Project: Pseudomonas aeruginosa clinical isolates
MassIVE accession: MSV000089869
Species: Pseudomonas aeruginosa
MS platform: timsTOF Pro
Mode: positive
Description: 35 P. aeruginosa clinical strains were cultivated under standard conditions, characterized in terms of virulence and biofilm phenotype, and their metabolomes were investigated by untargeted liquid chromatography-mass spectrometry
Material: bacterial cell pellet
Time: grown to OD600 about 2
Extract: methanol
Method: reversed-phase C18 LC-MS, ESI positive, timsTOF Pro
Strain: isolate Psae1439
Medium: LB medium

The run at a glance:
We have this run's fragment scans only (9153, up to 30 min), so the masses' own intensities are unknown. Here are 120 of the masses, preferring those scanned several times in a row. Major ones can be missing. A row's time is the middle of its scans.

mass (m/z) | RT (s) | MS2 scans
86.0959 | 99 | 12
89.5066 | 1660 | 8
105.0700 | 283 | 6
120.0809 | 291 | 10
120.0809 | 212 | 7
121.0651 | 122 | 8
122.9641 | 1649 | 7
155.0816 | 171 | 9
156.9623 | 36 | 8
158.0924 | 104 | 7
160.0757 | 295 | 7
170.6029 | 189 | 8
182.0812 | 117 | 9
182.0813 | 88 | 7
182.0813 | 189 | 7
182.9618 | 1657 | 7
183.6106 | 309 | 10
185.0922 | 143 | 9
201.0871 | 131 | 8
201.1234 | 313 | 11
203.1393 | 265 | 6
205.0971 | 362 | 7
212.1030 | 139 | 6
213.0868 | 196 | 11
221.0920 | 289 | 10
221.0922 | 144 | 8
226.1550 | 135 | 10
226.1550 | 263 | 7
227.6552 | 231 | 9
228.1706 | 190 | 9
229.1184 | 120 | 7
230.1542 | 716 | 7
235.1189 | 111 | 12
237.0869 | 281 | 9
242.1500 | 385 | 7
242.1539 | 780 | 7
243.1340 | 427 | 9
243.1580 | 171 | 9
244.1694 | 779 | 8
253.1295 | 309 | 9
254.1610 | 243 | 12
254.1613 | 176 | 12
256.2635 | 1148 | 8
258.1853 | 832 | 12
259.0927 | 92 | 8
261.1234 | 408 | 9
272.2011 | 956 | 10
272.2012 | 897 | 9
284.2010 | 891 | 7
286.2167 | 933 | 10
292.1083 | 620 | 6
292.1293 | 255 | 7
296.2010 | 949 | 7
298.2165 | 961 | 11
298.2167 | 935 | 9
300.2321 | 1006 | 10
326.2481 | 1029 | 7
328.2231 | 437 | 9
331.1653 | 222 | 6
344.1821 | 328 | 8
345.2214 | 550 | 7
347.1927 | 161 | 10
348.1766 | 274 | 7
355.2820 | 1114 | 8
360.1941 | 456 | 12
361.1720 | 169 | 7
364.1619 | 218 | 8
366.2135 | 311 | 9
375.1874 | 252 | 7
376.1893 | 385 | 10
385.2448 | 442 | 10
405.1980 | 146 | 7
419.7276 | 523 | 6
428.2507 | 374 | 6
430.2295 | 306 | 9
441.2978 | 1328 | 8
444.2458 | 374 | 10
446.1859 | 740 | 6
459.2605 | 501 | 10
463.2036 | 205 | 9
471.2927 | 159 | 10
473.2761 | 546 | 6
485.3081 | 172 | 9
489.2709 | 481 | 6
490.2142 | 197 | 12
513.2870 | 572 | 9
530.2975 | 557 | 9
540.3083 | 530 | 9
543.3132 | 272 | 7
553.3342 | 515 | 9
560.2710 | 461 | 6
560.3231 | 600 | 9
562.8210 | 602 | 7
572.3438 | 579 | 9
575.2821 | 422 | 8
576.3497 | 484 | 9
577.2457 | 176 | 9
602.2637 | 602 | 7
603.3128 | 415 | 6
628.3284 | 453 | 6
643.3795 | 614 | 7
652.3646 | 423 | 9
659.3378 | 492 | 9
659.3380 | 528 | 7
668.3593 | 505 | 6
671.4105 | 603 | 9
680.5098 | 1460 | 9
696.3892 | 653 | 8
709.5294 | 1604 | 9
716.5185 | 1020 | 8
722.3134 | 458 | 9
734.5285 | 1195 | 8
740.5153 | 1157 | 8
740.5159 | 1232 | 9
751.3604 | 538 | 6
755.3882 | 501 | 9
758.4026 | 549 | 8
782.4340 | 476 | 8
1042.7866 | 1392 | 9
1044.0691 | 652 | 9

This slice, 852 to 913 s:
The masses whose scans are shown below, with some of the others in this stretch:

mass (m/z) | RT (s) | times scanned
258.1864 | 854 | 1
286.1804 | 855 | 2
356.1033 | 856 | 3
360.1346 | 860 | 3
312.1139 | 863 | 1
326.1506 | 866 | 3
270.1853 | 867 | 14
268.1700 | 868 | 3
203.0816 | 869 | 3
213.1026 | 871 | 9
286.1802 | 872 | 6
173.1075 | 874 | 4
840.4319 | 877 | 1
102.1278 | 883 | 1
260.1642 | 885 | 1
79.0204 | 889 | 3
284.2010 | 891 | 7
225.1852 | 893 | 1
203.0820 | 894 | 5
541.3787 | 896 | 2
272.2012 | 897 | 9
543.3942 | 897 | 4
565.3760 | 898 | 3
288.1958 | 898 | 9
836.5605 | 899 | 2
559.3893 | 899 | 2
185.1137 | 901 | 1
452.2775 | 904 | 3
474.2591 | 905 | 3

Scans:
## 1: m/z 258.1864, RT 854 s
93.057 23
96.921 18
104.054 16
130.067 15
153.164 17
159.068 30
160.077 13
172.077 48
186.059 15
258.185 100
Composition C17H24NO+; not identified further. A better scan would help confirm this.

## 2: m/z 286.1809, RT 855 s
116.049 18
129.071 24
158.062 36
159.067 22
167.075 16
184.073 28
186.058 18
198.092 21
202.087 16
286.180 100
Fragments with one fitting formula: 116.049 C8H6N+.

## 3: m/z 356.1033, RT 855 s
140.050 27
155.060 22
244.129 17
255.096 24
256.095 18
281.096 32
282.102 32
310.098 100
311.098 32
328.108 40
Ion C21H14N3O3+, likely [M+H]+ of C21H13N3O3; structure open.
Annotated peaks: m/z 140.050 C10H6N+; m/z 155.060 C10H7N2+; m/z 282.102 C19H12N3+ (C2H2O3 lost); m/z 310.098 C20H12N3O+ (CH2O2 lost); m/z 328.108 C20H14N3O2+ (CO lost)

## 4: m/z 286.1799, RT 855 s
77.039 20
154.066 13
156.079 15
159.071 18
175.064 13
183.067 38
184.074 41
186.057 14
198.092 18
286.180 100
Fragments with one fitting formula: 77.039 C6H5+.

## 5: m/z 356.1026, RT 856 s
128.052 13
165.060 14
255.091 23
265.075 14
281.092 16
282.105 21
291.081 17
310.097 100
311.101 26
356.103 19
Ion C21H14N3O3+, likely [M+H]+ of C21H13N3O3; structure open.

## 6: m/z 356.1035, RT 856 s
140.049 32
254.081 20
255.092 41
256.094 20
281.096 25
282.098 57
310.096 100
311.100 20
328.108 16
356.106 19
Composition C21H14N3O3+; not identified further. A better scan would help confirm this.

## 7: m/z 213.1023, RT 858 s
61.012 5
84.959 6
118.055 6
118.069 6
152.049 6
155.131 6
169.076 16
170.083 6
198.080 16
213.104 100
Ion C13H13N2O+, likely [M+H]+ of C13H12N2O; structure open.

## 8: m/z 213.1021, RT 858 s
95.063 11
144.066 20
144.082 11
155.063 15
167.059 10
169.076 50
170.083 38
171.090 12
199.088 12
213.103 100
Composition C13H13N2O+; not identified further. A better scan would help confirm this.

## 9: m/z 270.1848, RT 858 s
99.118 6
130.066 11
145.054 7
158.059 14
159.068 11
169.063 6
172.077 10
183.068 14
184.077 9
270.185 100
Ion C18H24NO+, likely [M+H]+ of C18H23NO; structure open.

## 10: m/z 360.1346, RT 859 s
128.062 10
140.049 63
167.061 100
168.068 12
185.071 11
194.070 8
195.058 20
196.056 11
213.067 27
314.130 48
Tentatively O=C(NC(Cc1ccccc1)C(=O)O)c1nccc2c1[nH]c1ccccc12 (C21H17N3O3, [M+H]+). Class: Carboxylic acids and derivatives.
Annotated peaks: m/z 128.062 C10H8+•; m/z 140.049 C10H6N+; m/z 167.061 C11H7N2+ (C10H11NO3 lost); m/z 168.068 C11H8N2+•; m/z 185.071 C11H9N2O+ (C10H9NO2 lost); m/z 194.070 C12H8N3+ (C9H10O3 lost); m/z 213.067 C12H9N2O2+ (C9H9NO lost); m/z 314.130 C20H16N3O+ (CH2O2 lost)
Possible structures for C21H17N3O3 [M+H]+ (probability): O=C(NC(Cc1ccccc1)C(=O)O)c1nccc2c1[nH]c1ccccc12 62%; O=C(NC(Cc1ccccc1)C(=O)O)c1cc2c(cn1)[nH]c1ccccc12 6%; none of these 32%

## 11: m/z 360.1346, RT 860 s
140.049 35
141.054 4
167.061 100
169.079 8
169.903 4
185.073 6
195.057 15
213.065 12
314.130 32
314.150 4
Tentatively O=C(NC(Cc1ccccc1)C(=O)O)c1nccc2c1[nH]c1ccccc12 (C21H17N3O3, [M+H]+). Class: Carboxylic acids and derivatives.
Annotated peaks: m/z 140.049 C10H6N+; m/z 167.061 C11H7N2+ (C10H11NO3 lost); m/z 314.130 C20H16N3O+ (CH2O2 lost)
Possible structures for C21H17N3O3 [M+H]+ (probability): O=C(NC(Cc1ccccc1)C(=O)O)c1nccc2c1[nH]c1ccccc12 63%; O=C(NC(Cc1ccccc1)C(=O)O)c1cc2c(cn1)[nH]c1ccccc12 6%; none of these 31%

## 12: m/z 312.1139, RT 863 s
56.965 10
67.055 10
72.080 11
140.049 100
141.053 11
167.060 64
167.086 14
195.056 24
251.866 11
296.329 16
Tentatively (1H-Indol-3-yl)(9H-pyrido[3,4-b]indol-1-yl)methanone, O=C(c1c[nH]c2ccccc12)c1nccc2c1[nH]c1ccccc12 (C20H13N3O, [M+H]+).
Annotated peaks: m/z 140.049 C10H6N+ (C10H8N2O lost); m/z 167.060 C11H7N2+ (C9H7NO lost); m/z 195.056 C12H7N2O+ (C8H7N lost)
Possible structures for C20H13N3O [M+H]+ (probability): (1H-Indol-3-yl)(9H-pyrido[3,4-b]indol-1-yl)methanone, O=C(c1c[nH]c2ccccc12)c1nccc2c1[nH]c1ccccc12 60%; none of these 40%

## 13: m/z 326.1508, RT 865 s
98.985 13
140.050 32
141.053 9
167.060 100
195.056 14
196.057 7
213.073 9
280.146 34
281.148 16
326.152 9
Ion formula probably C18H20N3O3+. A better scan would help confirm this.
Annotated peaks: m/z 140.050 C10H6N+ (C8H14N2O3 lost); m/z 167.060 C11H7N2+ (C7H13NO3 lost); m/z 195.056 C12H7N2O+ (C6H13NO2 lost); m/z 280.146 C17H18N3O+ (CH2O2 lost); m/z 326.152 C18H20N3O3+ (precursor)

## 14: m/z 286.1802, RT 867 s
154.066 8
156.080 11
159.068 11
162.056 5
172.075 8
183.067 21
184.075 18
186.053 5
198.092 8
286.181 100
Fragments with one fitting formula: 154.066 C11H8N+.

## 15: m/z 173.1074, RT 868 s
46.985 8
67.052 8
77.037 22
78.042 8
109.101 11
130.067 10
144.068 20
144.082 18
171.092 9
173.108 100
Composition C11H13N2+; not identified further.

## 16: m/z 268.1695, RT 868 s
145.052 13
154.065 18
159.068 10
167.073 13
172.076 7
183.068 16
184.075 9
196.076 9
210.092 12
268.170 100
Formula candidates: C18H22NO+ 0.86. The first would be C18H21NO as [M+H]+. If C18H22NO+: assigned ions: 210.092 C14H12NO+, 196.076 C13H10NO+, 184.075 C12H10NO+, 172.076 C11H10NO+, 154.065 C11H8N+.

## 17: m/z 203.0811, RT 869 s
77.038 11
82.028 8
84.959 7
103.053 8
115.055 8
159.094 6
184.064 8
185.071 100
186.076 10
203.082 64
Likely Vasicinone, O=c1c2ccccc2nc2n1CCC2O (C11H10N2O2, [M+H]+). Class: Diazanaphthalenes. A better scan would help confirm this.
Annotated peaks: m/z 77.038 C6H5+ phenyl; m/z 115.055 C9H7+ (C2H4N2O2 lost); m/z 185.071 C11H9N2O+ (H2O lost); m/z 203.082 C11H11N2O2+ (precursor)
Possible structures for C11H10N2O2 [M+H]+ (probability): Vasicinone, O=c1c2ccccc2nc2n1CCC2O 83%; none of these 17%

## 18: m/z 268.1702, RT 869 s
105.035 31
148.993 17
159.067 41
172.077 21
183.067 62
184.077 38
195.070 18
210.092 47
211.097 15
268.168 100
No annotation.

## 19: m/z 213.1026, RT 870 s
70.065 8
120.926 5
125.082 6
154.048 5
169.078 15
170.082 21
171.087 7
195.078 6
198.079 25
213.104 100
[M+H]+ of C13H12N2O; a weak lead is Harmine, COc1ccc2c(c1)[nH]c1c(C)nccc12 or something close to it.

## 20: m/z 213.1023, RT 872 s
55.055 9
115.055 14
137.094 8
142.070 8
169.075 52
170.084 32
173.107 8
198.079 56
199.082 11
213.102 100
Tentatively Harmine, COc1ccc2c(c1)[nH]c1c(C)nccc12 (C13H12N2O, [M+H]+). A better scan would help confirm this.
Annotated peaks: m/z 55.055 C4H7+ (C9H6N2O lost); m/z 169.075 C11H9N2+ (C2H4O lost); m/z 170.084 C11H10N2+•; m/z 198.079 C12H10N2O+•; m/z 213.102 C13H13N2O+ (precursor)
Possible structures for C13H12N2O [M+H]+ (probability): Harmine, COc1ccc2c(c1)[nH]c1c(C)nccc12 53%; 6-Methoxyharman, COc1ccc2[nH]c3c(C)nccc3c2c1 7%; none of these 40%

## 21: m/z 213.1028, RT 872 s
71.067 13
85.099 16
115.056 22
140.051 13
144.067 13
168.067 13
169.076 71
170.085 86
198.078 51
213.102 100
Ion C13H13N2O+, likely [M+H]+ of C13H12N2O; structure open. A better scan would help confirm this.
Annotated peaks: m/z 140.051 C10H6N+ (C3H7NO lost); m/z 169.076 C11H9N2+ (C2H4O lost); m/z 170.085 C11H10N2+•; m/z 198.078 C12H10N2O+•; m/z 213.102 C13H13N2O+ (precursor)
Possible structures for C13H12N2O [M+H]+ (probability): Harmine, COc1ccc2c(c1)[nH]c1c(C)nccc12 23%; 6-Methoxyharman, COc1ccc2[nH]c3c(C)nccc3c2c1 17%; 6-methoxy-4-methyl-9H-pyrido[3,4-b]indole, COc1ccc2[nH]c3cncc(C)c3c2c1 8%; none of these 52%

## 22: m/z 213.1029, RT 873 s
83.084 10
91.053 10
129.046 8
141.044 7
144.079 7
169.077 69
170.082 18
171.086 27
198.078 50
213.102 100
Composition C13H13N2O+; not identified further. A better scan would help confirm this.

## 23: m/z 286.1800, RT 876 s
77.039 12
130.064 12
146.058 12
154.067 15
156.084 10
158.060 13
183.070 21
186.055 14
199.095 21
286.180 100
Fragments with one fitting formula: 77.039 C6H5+.

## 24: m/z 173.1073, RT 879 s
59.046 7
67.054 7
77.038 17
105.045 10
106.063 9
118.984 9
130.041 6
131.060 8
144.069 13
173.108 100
Composition C11H13N2+; not identified further.

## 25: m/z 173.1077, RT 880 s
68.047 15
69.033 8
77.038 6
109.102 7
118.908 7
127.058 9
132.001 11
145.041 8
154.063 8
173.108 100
Ion formula probably C11H13N2+. A better scan would help confirm this.

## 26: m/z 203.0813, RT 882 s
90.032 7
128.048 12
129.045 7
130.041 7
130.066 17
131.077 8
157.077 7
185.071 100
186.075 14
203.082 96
Tentatively Vasicinone, O=c1c2ccccc2nc2n1CCC2O (C11H10N2O2, [M+H]+). A better scan would help confirm this.
Annotated peaks: m/z 129.045 C8H5N2+ (C3H6O2 lost); m/z 185.071 C11H9N2O+ (H2O lost); m/z 203.082 C11H11N2O2+ (precursor)
Possible structures for C11H10N2O2 [M+H]+ (probability): Vasicinone, O=c1c2ccccc2nc2n1CCC2O 57%; none of these 43%

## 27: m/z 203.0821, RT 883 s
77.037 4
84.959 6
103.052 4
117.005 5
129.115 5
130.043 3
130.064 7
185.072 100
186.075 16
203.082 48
Likely Vasicinone, O=c1c2ccccc2nc2n1CCC2O (C11H10N2O2, [M+H]+). Class: Diazanaphthalenes. A better scan would help confirm this.
Annotated peaks: m/z 130.064 C9H8N+ (C2H3NO2 lost); m/z 185.072 C11H9N2O+ (H2O lost); m/z 203.082 C11H11N2O2+ (precursor)
Possible structures for C11H10N2O2 [M+H]+ (probability): Vasicinone, O=c1c2ccccc2nc2n1CCC2O 83%; none of these 17%

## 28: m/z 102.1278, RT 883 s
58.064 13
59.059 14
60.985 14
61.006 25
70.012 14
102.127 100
Ion formula probably C6H16N+.

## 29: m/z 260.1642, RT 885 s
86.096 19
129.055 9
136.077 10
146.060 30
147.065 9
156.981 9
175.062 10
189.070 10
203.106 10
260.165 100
Ion C16H22NO2+, likely [M+H]+ of C16H21NO2; structure open.

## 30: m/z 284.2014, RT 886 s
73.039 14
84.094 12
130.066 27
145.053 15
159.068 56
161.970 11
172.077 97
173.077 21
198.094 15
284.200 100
Ion C19H26NO+, likely [M+H]+ of C19H25NO; structure open. Class: Quinolines and derivatives.
Annotated peaks: m/z 130.066 C9H8N+ (C10H18O lost); m/z 159.068 C10H9NO+•; m/z 172.077 C11H10NO+ (C8H16 lost); m/z 284.200 C19H26NO+ (precursor)

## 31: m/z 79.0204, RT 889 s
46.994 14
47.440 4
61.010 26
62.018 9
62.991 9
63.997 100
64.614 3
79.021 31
Composition C2H7OS+; not identified further.
Annotated peaks: m/z 46.994 CH3S+ (CH4O lost); m/z 61.010 C2H5S+ (H2O lost); m/z 79.021 C2H7OS+ (precursor)
Possible structures for C2H6OS [M+H]+ (probability): Dimethyl sulfoxide, C[S+](C)[O-] 9%; 2-Mercaptoethanol, OCCS 7%; methylsulfanyloxymethane, COSC 4%; C=S(C)O 4%; 1-sulfanylethanol, CC(O)S 4%; none of these 72%

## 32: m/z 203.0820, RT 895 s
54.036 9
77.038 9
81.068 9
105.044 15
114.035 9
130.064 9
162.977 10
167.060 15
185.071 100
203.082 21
C11H10N2O2, [M+H]+: Vasicinone or an isomer (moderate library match). C1(O)CCn2c1nc1ccccc1c2=O. Compound class: Diazanaphthalenes.
Annotated peaks: m/z 77.038 C6H5+ (C5H6N2O2 lost); m/z 105.044 C6H5N2+ (C5H6O2 lost); m/z 167.060 C11H7N2+ (2 H2O lost); m/z 185.071 C11H9N2O+ (H2O lost); m/z 203.082 C11H11N2O2+ (precursor)

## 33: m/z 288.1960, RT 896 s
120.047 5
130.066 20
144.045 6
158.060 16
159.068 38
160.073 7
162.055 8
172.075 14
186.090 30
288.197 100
Composition C18H26NO2+; not identified further. Class: Quinolines and derivatives.
Annotated peaks: m/z 130.066 C9H8N+ (C9H18O2 lost); m/z 144.045 C9H6NO+ (C9H20O lost); m/z 158.060 C10H8NO+ (C8H18O lost); m/z 159.068 C10H9NO+•; m/z 162.055 C9H8NO2+ (C9H18 lost); m/z 172.075 C11H10NO+ (C7H16O lost); m/z 288.197 C18H26NO2+ (precursor)

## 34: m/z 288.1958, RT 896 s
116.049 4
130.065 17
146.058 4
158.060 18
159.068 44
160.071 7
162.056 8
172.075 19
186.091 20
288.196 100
Composition C18H26NO2+; not identified further. Class: Quinolines and derivatives.
Annotated peaks: m/z 116.049 C8H6N+ (C10H20O2 lost); m/z 130.065 C9H8N+ (C9H18O2 lost); m/z 158.060 C10H8NO+ (C8H18O lost); m/z 159.068 C10H9NO+•; m/z 162.056 C9H8NO2+ (C9H18 lost); m/z 172.075 C11H10NO+ (C7H16O lost); m/z 186.091 C12H12NO+ (C6H14O lost); m/z 288.196 C18H26NO2+ (precursor)

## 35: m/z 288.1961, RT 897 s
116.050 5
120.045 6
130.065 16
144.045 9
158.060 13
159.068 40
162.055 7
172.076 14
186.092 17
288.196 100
Composition C18H26NO2+; not identified further. Class: Quinolines and derivatives.
Annotated peaks: m/z 116.050 C8H6N+ (C10H20O2 lost); m/z 120.045 C7H6NO+ (C11H20O lost); m/z 130.065 C9H8N+ (C9H18O2 lost); m/z 144.045 C9H6NO+ (C9H20O lost); m/z 158.060 C10H8NO+ (C8H18O lost); m/z 159.068 C10H9NO+•; m/z 162.055 C9H8NO2+ (C9H18 lost); m/z 172.076 C11H10NO+ (C7H16O lost); m/z 186.092 C12H12NO+ (C6H14O lost); m/z 288.196 C18H26NO2+ (precursor)

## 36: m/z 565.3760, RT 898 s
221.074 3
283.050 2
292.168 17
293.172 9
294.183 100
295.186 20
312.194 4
Composition C36H50N2NaO2+; not identified further.
Annotated peaks: m/z 292.168 C18H23NNaO+; m/z 294.183 C18H25NNaO+

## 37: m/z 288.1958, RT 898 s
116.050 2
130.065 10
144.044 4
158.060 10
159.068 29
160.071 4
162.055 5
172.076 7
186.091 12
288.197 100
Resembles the [M+H]+ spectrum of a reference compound (CCCCCCCCCc1c(C)c(O)c2ccccc2[n+]1[O-], m/z 302.2115); the precursor differs by -CH2. 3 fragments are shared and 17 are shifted. Ion C18H26NO2+, neutral C18H25NO2. Likely change: one CH2 fewer (demethylated form or lower homolog). The formula is firmer than the structure.
Annotated peaks: m/z 116.050 C8H6N+ (C10H20O2 lost); m/z 130.065 C9H8N+ (C9H18O2 lost); m/z 144.044 C9H6NO+ (C9H20O lost); m/z 158.060 C10H8NO+ (C8H18O lost); m/z 159.068 C10H9NO+•; m/z 162.055 C9H8NO2+ (C9H18 lost); m/z 172.076 C11H10NO+ (C7H16O lost); m/z 186.091 C12H12NO+ (C6H14O lost); m/z 288.197 C18H26NO2+ (precursor)

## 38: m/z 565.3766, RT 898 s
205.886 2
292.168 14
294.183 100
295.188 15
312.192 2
Composition C36H50N2NaO2+; not identified further.
Annotated peaks: m/z 292.168 C18H23NNaO+; m/z 294.183 C18H25NNaO+

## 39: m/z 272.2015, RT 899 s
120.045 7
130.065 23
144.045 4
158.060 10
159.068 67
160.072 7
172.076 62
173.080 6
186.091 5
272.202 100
2-Nonylquinolin-4(1h)-One, C18H25NO, [M+H]+, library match (level 2). SMILES CCCCCCCCCc1cc(=O)c2ccccc2[nH]1. (Organoheterocyclic compounds / Quinolines and derivatives).
Annotated peaks: m/z 120.045 C7H6NO+ (C11H20 lost); m/z 130.065 C9H8N+ (C9H18O lost); m/z 158.060 C10H8NO+ (piece *Cc1cc(=O)c2ccccc2[nH]1); m/z 159.068 C10H9NO+•; m/z 172.076 C11H10NO+ (piece *CCc1cc(=O)c2ccccc2[nH]1); m/z 186.091 C12H12NO+ (piece *CCCc1cc(=O)c2ccccc2[nH]1); m/z 272.202 C18H26NO+ (precursor)

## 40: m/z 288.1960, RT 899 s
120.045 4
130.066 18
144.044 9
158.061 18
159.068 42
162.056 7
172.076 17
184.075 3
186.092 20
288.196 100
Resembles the [M+H]+ spectrum of a known compound (CCCCCCCCCc1c(C)c(O)c2ccccc2[n+]1[O-], m/z 302.2115); the precursor differs by -CH2. (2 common, 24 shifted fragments) Ion C18H26NO2+, neutral C18H25NO2. Suggests one CH2 fewer (demethylated form or lower homolog). Treat the relationship as a lead only.
Annotated peaks: m/z 120.045 C7H6NO+ (C11H20O lost); m/z 130.066 C9H8N+ (C9H18O2 lost); m/z 144.044 C9H6NO+ (C9H20O lost); m/z 158.061 C10H8NO+ (C8H18O lost); m/z 159.068 C10H9NO+•; m/z 162.056 C9H8NO2+ (C9H18 lost); m/z 172.076 C11H10NO+ (C7H16O lost); m/z 186.092 C12H12NO+ (C6H14O lost); m/z 288.196 C18H26NO2+ (precursor)

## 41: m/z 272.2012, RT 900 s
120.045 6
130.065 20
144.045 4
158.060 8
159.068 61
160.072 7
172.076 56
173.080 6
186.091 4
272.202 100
[M+H]+, C18H25NO, CCCCCCCCCc1cc(=O)c2ccccc2[nH]1, 2-Nonylquinolin-4(1h)-One [level 2]. Class: Quinolines and derivatives.
Annotated peaks: m/z 120.045 C7H6NO+ (C11H20 lost); m/z 130.065 C9H8N+ (C9H18O lost); m/z 158.060 C10H8NO+ (piece *Cc1cc(=O)c2ccccc2[nH]1); m/z 159.068 C10H9NO+•; m/z 172.076 C11H10NO+ (piece *CCc1cc(=O)c2ccccc2[nH]1); m/z 186.091 C12H12NO+ (piece *CCCc1cc(=O)c2ccccc2[nH]1); m/z 272.202 C18H26NO+ (precursor)

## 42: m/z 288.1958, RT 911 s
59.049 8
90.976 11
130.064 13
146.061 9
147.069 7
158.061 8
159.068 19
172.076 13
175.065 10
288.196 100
Composition C18H26NO2+; not identified further.
Annotated peaks: m/z 59.049 C3H7O+; m/z 130.064 C9H8N+ (C9H18O2 lost); m/z 146.061 C9H8NO+ (C9H18O lost); m/z 147.069 C9H9NO+•; m/z 158.061 C10H8NO+ (C8H18O lost); m/z 159.068 C10H9NO+•; m/z 172.076 C11H10NO+ (C7H16O lost); m/z 288.196 C18H26NO2+ (precursor)

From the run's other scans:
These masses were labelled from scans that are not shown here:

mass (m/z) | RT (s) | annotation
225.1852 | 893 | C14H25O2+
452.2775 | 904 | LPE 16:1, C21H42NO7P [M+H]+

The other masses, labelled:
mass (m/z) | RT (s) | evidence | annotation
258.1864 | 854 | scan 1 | probably C17H24NO+
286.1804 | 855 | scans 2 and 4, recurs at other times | unassigned (perhaps background, or a peak's tail)
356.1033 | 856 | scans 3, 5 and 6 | probably C21H13N3O3 [M+H]+
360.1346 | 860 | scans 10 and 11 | tentatively O=C(NC(Cc1ccccc1)C(=O)O)c1nccc2c1[nH]c1ccccc12, C21H17N3O3 [M+H]+
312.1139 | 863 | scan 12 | tentatively (1H-Indol-3-yl)(9H-pyrido[3,4-b]indol-1-yl)methanone, C20H13N3O [M+H]+
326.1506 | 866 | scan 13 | tentatively C18H20N3O3+
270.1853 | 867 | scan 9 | probably C18H23NO [M+H]+
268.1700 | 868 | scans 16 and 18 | unassigned
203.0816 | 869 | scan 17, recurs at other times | likely Vasicinone, C11H10N2O2 [M+H]+ (perhaps background, or a peak's tail)
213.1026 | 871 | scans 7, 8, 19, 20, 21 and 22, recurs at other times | tentatively Harmine or an isomer, C13H12N2O [M+H]+ (perhaps background, or a peak's tail)
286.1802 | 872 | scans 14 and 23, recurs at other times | unassigned (perhaps background, or a peak's tail)
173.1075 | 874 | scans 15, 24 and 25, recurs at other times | probably C11H13N2+ (perhaps background, or a peak's tail)
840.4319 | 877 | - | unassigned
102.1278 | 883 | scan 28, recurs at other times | tentatively C6H16N+ (perhaps background, or a peak's tail)
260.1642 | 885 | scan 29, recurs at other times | probably C16H21NO2 [M+H]+ (perhaps background, or a peak's tail)
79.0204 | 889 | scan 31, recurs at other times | C2H7OS+ (perhaps background, or a peak's tail)
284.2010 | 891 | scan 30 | probably C19H25NO [M+H]+
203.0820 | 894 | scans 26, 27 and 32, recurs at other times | likely Vasicinone, C11H10N2O2 [M+H]+ (perhaps background, or a peak's tail)
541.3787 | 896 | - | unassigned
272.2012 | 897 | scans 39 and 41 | putatively 2-Nonylquinolin-4(1h)-One, C18H25NO [M+H]+
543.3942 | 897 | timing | probably [2M+H]+ of the molecule that gives 272.2012 (putatively 2-Nonylquinolin-4(1h)-One)
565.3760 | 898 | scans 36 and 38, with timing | probably [2M+Na]+ of the molecule that gives 272.2012 (putatively 2-Nonylquinolin-4(1h)-One)
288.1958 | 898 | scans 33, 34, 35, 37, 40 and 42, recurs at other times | probably C18H25NO2 [M+H]+ (perhaps background, or a peak's tail)
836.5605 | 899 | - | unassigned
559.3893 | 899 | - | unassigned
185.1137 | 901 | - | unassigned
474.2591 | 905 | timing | probably [M+Na]+ of the molecule that gives 452.2775 (LPE 16:1)

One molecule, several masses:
- At 897 s, 3 masses probably come from one molecule, putatively 2-Nonylquinolin-4(1h)-One (C18H25NO): 272.2012 [M+H]+, 543.3942 [2M+H]+ and 565.3760 [2M+Na]+.
- At 904 s, 2 masses probably come from one molecule, LPE 16:1 (C21H42NO7P): 452.2775 [M+H]+ and 474.2591 [M+Na]+.